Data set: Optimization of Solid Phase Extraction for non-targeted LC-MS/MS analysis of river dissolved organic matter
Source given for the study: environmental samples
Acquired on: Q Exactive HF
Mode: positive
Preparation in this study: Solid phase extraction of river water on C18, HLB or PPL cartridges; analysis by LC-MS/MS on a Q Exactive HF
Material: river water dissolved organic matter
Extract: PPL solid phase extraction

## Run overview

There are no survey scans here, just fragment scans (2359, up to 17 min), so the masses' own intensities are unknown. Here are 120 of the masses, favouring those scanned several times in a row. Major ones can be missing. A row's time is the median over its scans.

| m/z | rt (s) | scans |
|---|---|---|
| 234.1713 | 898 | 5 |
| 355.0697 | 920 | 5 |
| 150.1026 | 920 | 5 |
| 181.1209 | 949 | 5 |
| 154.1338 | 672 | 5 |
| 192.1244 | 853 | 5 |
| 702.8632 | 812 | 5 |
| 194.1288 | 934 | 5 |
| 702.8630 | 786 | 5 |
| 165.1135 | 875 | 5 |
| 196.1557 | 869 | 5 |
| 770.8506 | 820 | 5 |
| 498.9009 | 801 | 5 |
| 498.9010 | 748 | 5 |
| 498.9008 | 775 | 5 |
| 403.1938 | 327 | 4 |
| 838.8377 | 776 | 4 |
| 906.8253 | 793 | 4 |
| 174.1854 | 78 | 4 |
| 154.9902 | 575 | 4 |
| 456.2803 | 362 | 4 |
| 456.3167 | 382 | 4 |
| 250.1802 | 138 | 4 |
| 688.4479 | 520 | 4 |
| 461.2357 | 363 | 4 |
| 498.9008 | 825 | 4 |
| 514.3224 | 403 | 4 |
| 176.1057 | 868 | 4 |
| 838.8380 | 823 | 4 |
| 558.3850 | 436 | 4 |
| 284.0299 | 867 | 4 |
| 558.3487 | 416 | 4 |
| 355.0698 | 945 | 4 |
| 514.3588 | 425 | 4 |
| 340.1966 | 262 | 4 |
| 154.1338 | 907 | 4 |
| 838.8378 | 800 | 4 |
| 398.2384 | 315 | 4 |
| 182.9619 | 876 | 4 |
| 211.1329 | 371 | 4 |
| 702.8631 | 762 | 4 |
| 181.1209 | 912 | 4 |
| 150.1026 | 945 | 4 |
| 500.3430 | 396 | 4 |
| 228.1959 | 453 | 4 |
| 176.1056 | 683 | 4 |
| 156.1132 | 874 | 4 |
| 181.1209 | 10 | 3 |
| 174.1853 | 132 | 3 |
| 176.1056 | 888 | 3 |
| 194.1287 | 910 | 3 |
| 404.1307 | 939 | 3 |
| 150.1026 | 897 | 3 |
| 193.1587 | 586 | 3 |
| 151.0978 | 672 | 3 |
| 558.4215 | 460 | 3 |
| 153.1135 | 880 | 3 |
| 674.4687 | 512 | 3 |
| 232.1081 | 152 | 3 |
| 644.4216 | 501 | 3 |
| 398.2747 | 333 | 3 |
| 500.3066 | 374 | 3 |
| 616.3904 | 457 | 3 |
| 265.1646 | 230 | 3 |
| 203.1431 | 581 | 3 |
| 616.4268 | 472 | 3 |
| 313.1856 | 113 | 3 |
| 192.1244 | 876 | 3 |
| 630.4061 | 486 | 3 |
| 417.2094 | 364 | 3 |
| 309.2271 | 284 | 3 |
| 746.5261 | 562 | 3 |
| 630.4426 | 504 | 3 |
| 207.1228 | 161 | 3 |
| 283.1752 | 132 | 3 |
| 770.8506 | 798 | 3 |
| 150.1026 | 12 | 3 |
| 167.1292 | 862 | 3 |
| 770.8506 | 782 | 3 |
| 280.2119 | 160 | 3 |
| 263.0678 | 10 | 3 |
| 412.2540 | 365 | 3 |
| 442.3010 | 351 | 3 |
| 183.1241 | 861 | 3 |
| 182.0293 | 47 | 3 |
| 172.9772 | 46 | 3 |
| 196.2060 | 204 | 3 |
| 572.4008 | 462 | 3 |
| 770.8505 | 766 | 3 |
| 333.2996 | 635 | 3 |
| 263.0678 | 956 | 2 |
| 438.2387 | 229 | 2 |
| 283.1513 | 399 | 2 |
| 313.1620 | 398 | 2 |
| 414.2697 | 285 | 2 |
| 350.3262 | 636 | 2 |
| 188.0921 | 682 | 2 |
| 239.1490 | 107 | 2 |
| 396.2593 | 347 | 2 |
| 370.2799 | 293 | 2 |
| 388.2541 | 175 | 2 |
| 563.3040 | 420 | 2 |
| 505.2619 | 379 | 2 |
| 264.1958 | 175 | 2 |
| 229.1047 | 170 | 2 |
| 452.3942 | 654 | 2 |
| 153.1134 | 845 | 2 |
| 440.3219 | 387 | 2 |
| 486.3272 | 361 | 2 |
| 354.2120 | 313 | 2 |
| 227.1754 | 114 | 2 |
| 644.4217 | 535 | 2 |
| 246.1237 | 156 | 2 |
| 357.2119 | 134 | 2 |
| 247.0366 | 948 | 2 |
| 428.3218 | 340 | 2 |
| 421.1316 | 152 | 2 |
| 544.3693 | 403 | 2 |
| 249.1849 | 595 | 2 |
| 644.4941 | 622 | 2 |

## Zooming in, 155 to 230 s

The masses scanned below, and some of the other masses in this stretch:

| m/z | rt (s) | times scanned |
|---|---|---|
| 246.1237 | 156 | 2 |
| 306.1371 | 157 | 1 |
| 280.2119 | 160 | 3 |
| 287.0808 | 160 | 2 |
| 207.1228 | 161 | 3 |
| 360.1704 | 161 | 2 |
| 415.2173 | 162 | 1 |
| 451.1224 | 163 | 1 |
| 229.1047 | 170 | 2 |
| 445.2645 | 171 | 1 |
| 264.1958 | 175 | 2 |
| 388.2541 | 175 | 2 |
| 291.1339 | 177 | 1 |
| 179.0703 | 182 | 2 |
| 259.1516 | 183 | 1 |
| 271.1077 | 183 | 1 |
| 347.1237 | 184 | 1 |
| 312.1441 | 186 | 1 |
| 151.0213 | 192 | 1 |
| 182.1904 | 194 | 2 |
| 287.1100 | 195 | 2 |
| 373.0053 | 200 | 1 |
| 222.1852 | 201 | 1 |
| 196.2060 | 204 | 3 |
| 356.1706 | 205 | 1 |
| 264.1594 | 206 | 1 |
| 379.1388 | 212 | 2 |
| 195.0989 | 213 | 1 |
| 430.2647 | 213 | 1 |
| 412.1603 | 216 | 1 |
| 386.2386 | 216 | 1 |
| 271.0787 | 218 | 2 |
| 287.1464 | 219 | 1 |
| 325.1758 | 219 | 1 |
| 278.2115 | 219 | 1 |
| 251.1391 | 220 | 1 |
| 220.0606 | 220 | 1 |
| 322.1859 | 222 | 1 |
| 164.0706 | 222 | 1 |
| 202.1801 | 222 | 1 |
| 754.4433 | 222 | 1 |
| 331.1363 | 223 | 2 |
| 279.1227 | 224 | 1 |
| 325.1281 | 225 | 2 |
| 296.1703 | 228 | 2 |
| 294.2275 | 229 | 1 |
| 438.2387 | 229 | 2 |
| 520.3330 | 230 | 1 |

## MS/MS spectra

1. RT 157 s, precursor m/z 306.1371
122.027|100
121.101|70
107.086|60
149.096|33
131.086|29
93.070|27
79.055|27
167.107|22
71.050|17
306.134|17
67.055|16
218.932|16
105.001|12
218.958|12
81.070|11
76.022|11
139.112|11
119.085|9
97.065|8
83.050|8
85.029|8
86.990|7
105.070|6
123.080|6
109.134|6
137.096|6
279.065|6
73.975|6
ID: Ion C13H24NO5S+, likely [M+H]+ of C13H23NO5S; structure open. Confidence 0.74.
Annotated peaks: 306.134 precursor | 167.107 C10H15O2+ | 149.096 C10H13O+ | 139.112 C9H15O+ | 137.096 C9H13O+ | 131.086 C10H11+ | 123.080 C8H11O+ | 122.027 C3H8NO2S+ | 121.101 C9H13+ | 119.085 C9H11+ | 107.086 C8H11+ | 105.070 C8H9+ | 105.001 C3H5O2S+ | 97.065 C6H9O+ | 93.070 C7H9+ | 86.990 C3H3OS+ | 85.029 C4H5O2+ | 83.050 C5H7O+ | 81.070 C6H9+ | 79.055 C6H7+ | 76.022 C2H6NS+ | 71.050 C4H7O+ | 67.055 C5H7+

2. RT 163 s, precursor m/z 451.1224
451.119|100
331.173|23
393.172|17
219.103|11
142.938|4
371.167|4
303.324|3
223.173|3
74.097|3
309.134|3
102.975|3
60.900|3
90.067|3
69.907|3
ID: Precursor loses SO3 to 371.167. By mass alone: 74.097 C4H12N+. Formula: undetermined. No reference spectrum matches.

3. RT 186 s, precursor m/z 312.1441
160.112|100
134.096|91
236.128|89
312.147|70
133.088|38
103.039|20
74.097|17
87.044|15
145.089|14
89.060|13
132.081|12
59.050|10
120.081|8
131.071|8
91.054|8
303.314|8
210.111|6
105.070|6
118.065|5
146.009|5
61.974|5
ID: Precursor loses C6H12O6 to 132.081. Ranked ion formulas (unconfirmed): C15H22NO6+, score 0.77. If C15H22NO6+: assigned ions: 236.128 C13H18NO3+, 160.112 C11H14N+, 146.009 C4H4NO5+, 134.096 C9H12N+, 132.081 C9H10N+, 131.071 C6H11O3+, 120.081 C8H10N+, 118.065 C8H8N+, 105.070 C8H9+, 103.039 C4H7O3+, 91.054 C7H7+, 89.060 C4H9O2+, 87.044 C4H7O2+, 74.097 C4H12N+, 59.050 C3H7O+. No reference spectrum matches.

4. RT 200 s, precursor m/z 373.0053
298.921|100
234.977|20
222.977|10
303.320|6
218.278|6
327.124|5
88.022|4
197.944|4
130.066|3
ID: Likely inorganic or metal-containing ion. Confidence 0.80.

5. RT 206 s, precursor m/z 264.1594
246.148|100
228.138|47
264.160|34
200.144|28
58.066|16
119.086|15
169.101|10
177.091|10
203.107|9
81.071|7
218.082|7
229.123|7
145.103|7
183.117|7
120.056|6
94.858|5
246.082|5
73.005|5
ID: Ion C15H22NO3+, likely [M+H]+ of C15H21NO3; structure open. Confidence 0.82.
Annotated peaks: 264.160 precursor | 246.148 C15H20NO2+ (loss of H2O) | 229.123 C15H17O2+ (loss of H2O + NH3) | 228.138 C15H18NO+ (loss of 2 H2O) | 203.107 C13H15O2+ (loss of C2H7NO) | 200.144 C14H18N+ (loss of CH2O2 + H2O) | 183.117 C14H15+ | 177.091 C11H13O2+ (loss of C4H9NO) | 169.101 C13H13+ | 119.086 C9H11+ | 81.071 C6H9+ | 58.066 C3H8N+

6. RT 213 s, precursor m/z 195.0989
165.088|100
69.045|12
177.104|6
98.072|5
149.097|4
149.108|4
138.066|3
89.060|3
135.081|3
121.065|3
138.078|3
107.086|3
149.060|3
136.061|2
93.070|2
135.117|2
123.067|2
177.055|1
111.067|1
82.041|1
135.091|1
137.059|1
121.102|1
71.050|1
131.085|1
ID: Ion formula probably C9H16NaO3+. The call may need more than this one scan. Confidence 0.71.
Annotated peaks: 165.088 C8H14NaO2+ (loss of CH2O)

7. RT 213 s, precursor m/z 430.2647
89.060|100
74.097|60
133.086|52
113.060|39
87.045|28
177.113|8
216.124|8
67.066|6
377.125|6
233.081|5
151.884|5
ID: Composition C18H40NO10+; not identified further. Confidence 0.97.
Annotated peaks: 233.081 C13H13O4+ | 216.124 C10H18NO4+ | 177.113 C8H17O4+ | 133.086 C6H13O3+ | 113.060 C6H9O2+ | 89.060 C4H9O2+ | 87.045 C4H7O2+

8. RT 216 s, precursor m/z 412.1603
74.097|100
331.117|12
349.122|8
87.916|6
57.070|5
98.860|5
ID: Ion formula probably C19H26NO9+. Confidence 0.68.
Annotated peaks: 57.070 C4H9+

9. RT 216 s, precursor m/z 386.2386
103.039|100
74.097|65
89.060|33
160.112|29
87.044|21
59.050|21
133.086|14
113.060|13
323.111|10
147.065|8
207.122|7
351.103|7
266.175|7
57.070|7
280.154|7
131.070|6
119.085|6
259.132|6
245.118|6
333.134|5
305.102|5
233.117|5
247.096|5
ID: Composition C16H36NO9+; not identified further. Confidence 0.92.
Annotated peaks: 266.175 C15H24NO3+ | 207.122 C9H19O5+ | 160.112 C11H14N+ | 147.065 C6H11O4+ | 133.086 C6H13O3+ | 131.070 C6H11O3+ | 119.085 C9H11+ | 113.060 C6H9O2+ | 103.039 C4H7O3+ | 89.060 C4H9O2+ | 87.044 C4H7O2+ | 59.050 C3H7O+ | 57.070 C4H9+

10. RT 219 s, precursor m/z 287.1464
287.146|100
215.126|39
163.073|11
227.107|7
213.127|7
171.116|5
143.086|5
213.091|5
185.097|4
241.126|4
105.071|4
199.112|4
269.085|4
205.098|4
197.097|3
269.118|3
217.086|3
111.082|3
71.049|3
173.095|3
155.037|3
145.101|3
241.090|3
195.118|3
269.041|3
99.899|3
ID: Ion formula probably C12H24NaO6+. This scan alone may not settle the call. Confidence 0.69.
Annotated peaks: 287.146 precursor | 215.126 C9H20NaO4+ (loss of C3H4O2) | 145.101 C11H13+ | 143.086 C11H11+ | 111.082 C7H11O+ | 105.071 C8H9+ | 71.049 C4H7O+

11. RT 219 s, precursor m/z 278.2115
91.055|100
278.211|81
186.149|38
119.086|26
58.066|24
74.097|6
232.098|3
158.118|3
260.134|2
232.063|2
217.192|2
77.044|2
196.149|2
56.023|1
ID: Composition C17H28NO2+; not identified further. Confidence 0.99.
Annotated peaks: 278.211 precursor | 186.149 C10H20NO2+ (loss of C7H8) | 119.086 C9H11+ | 91.055 C7H7+ | 74.097 C4H12N+ | 58.066 C3H8N+
Candidates for C17H28NO2 [M]+, with the chance of each: C[N+](C)(CCCCCCCC(=O)O)Cc1ccccc1 (in silico): 0.17 | something else: 0.83

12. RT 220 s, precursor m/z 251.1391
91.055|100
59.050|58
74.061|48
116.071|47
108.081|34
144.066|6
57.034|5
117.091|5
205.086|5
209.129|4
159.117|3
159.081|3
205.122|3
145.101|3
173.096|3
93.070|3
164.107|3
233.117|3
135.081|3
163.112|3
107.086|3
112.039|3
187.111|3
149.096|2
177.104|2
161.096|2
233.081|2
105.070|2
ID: [M+H]+ of C13H18N2O3: Lacosamide, COCC(NC(C)=O)C(=O)NCc1ccccc1. Confidence 0.99. Likely class: Carboxylic acids and derivatives.
Annotated peaks: 205.086 C12H13O3+ (loss of CH6N2) | 144.066 C6H10NO3+ from *C(=O)C(COC)NC(C)=O | 117.091 C6H13O2+ | 116.071 C5H10NO2+ from *C(COC)NC(C)=O | 108.081 C7H10N+ from *NCc1ccccc1 | 91.055 C7H7+ benzyl/tropylium | 74.061 C3H8NO+ | 59.050 C3H7O+ | 57.034 C3H5O+
Candidates for C13H18N2O3 [M+H]+, with the chance of each: Lacosamide, COCC(NC(C)=O)C(=O)NCc1ccccc1: 0.99 | something else: 0.01

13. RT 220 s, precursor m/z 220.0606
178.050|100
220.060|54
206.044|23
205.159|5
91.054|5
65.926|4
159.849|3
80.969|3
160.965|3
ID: Ion C11H10NO4+, likely [M+H]+ of C11H9NO4; structure open. Confidence 0.96.
Annotated peaks: 220.060 precursor | 206.044 C10H8NO4+ (loss of CH2) | 178.050 C9H8NO3+ (loss of C2H2O) | 91.054 C7H7+

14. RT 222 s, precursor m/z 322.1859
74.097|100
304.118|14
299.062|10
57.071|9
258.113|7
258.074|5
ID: By mass alone: 74.097 C4H12N+. Ranked ion formulas (unconfirmed): C14H28NO7+, score 0.28. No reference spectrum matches.

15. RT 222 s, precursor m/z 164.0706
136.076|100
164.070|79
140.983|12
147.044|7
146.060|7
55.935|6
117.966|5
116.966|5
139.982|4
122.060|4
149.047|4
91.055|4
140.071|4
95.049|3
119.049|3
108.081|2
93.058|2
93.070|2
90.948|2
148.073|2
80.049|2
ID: Composition C9H10NO2+; not identified further. Confidence 1.00.
Annotated peaks: 164.070 precursor | 147.044 C9H7O2+ (loss of NH3) | 146.060 C9H8NO+ (loss of H2O) | 136.076 C8H10NO+ (loss of CO)

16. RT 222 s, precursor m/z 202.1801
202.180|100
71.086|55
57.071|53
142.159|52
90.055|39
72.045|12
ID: Ion C11H24NO2+, likely [M+H]+ of C11H23NO2; structure open. Confidence 0.99. Likely class: Carboxylic acids and derivatives.
Annotated peaks: 202.180 precursor | 142.159 C9H20N+ (loss of C2H4O2) | 90.055 C3H8NO2+ | 72.045 C3H6NO+ | 71.086 C5H11+ | 57.071 C4H9+

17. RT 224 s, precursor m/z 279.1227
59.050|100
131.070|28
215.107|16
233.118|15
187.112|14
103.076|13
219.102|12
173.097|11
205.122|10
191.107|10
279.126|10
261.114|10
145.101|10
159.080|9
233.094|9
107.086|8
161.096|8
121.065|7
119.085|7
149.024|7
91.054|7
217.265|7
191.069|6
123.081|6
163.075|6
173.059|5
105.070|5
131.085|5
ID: Ion C15H19O5+, likely [M+H]+ of C15H18O5; structure open. Confidence 0.92.
Annotated peaks: 279.126 precursor | 233.118 C14H17O3+ (loss of CH2O2) | 219.102 C13H15O3+ (loss of C2H4O2) | 215.107 C14H15O2+ (loss of CH2O2 + H2O) | 205.122 C13H17O2+ (loss of C2H2O3) | 191.107 C12H15O2+ (loss of C3H4O3) | 187.112 C13H15O+ (loss of C2H4O4) | 173.097 C12H13O+ | 173.059 C11H9O2+ | 163.075 C10H11O2+ | 161.096 C11H13O+ | 159.080 C11H11O+ | 149.024 C8H5O3+ | 145.101 C11H13+ | 131.085 C10H11+ | 131.070 C6H11O3+ | 123.081 C8H11O+ | 121.065 C8H9O+ | 119.085 C9H11+ | 107.086 C8H11+ | 105.070 C8H9+ | 103.076 C5H11O2+ | 91.054 C7H7+ | 59.050 C3H7O+
Candidates for C15H18O5 [M+H]+, with the chance of each: CC1C(O)C2OC2C2=CC(=O)C3(CC21C)OC3(C)C=O: 0.07 | CC1C(=O)OC2C1CCC1(C)C3OC3C(=O)C3(C)OC231: 0.04 | something else: 0.89

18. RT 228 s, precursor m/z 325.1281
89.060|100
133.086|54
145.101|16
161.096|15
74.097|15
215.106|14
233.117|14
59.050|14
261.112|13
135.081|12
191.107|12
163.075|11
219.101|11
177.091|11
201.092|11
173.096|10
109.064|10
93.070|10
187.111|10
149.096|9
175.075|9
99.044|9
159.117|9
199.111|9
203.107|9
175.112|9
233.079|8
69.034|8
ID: Ion C16H21O7+, likely [M+H]+ of C16H20O7; structure open. Confidence 0.95.
Annotated peaks: 261.112 C15H17O4+ (loss of CH2O2 + H2O) | 233.117 C14H17O3+ (loss of C2H4O4) | 219.101 C13H15O3+ | 215.106 C14H15O2+ | 203.107 C13H15O2+ | 201.092 C13H13O2+ | 199.111 C14H15O+ | 191.107 C12H15O2+ | 187.111 C13H15O+ | 177.091 C11H13O2+ | 175.112 C12H15O+ | 175.075 C11H11O2+ | 173.096 C12H13O+ | 163.075 C10H11O2+ | 161.096 C11H13O+ | 159.117 C12H15+ | 149.096 C10H13O+ | 145.101 C11H13+ | 135.081 C9H11O+ | 133.086 C6H13O3+ | 109.064 C7H9O+ | 99.044 C5H7O2+ | 93.070 C7H9+ | 89.060 C4H9O2+ | 69.034 C4H5O+ | 59.050 C3H7O+
Candidates for C16H20O7 [M+H]+, with the chance of each: CC(C)(O)C1C2C(=O)OC1C1(C)OC(=O)C34OC3CC2(O)C14C: 0.07 | C=C(C)C1C2OC3CC(O)(C1C(=O)OC)C1(C)C2OC(=O)C31O: 0.06 | something else: 0.87

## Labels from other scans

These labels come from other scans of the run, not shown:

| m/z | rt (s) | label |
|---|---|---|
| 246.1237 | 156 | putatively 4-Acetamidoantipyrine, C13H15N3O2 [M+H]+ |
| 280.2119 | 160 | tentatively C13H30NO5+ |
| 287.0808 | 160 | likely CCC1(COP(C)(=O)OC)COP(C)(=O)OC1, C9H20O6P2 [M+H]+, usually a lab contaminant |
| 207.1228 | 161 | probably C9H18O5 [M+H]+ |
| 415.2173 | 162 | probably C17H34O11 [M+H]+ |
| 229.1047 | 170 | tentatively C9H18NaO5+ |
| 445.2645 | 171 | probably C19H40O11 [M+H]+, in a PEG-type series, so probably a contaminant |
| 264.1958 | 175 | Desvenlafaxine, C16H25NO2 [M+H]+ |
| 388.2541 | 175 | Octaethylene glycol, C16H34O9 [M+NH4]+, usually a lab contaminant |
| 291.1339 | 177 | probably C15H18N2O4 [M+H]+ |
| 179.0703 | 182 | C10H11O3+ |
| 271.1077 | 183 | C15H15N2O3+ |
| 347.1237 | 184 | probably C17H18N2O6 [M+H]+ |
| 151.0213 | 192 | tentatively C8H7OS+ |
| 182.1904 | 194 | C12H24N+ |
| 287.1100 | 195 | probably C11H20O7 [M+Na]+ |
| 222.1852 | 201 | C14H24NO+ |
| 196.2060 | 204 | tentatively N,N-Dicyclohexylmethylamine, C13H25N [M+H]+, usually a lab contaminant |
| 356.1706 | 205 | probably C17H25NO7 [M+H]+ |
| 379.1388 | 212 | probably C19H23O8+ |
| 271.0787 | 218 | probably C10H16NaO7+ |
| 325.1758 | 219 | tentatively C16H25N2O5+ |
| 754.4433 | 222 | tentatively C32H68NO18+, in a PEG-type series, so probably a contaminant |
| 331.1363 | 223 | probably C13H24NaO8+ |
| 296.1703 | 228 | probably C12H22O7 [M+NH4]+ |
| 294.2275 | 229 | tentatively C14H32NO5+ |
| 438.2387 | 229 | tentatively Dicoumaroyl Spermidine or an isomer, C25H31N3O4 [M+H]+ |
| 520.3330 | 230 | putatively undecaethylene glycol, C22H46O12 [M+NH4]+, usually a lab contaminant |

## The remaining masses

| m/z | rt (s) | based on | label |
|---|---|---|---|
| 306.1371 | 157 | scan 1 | probably C13H23NO5S [M+H]+ |
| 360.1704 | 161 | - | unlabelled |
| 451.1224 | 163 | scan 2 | unlabelled |
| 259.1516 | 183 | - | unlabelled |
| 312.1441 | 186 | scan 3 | unlabelled |
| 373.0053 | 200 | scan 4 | probably an inorganic or metal-containing ion |
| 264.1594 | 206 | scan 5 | probably C15H21NO3 [M+H]+ |
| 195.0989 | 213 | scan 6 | tentatively C9H16NaO3+ |
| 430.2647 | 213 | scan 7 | C18H40NO10+ |
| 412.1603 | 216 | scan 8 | tentatively C19H26NO9+ |
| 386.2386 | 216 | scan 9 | C16H36NO9+ |
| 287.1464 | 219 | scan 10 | tentatively C12H24NaO6+ |
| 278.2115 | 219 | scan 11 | C17H28NO2+ |
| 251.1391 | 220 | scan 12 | Lacosamide, C13H18N2O3 [M+H]+ |
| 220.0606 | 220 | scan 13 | probably C11H9NO4 [M+H]+ |
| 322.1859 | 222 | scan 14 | unlabelled |
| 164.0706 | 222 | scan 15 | C9H10NO2+ |
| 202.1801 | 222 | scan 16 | probably C11H23NO2 [M+H]+ |
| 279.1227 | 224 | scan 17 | probably C15H18O5 [M+H]+ |
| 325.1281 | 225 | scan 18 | probably C16H20O7 [M+H]+ |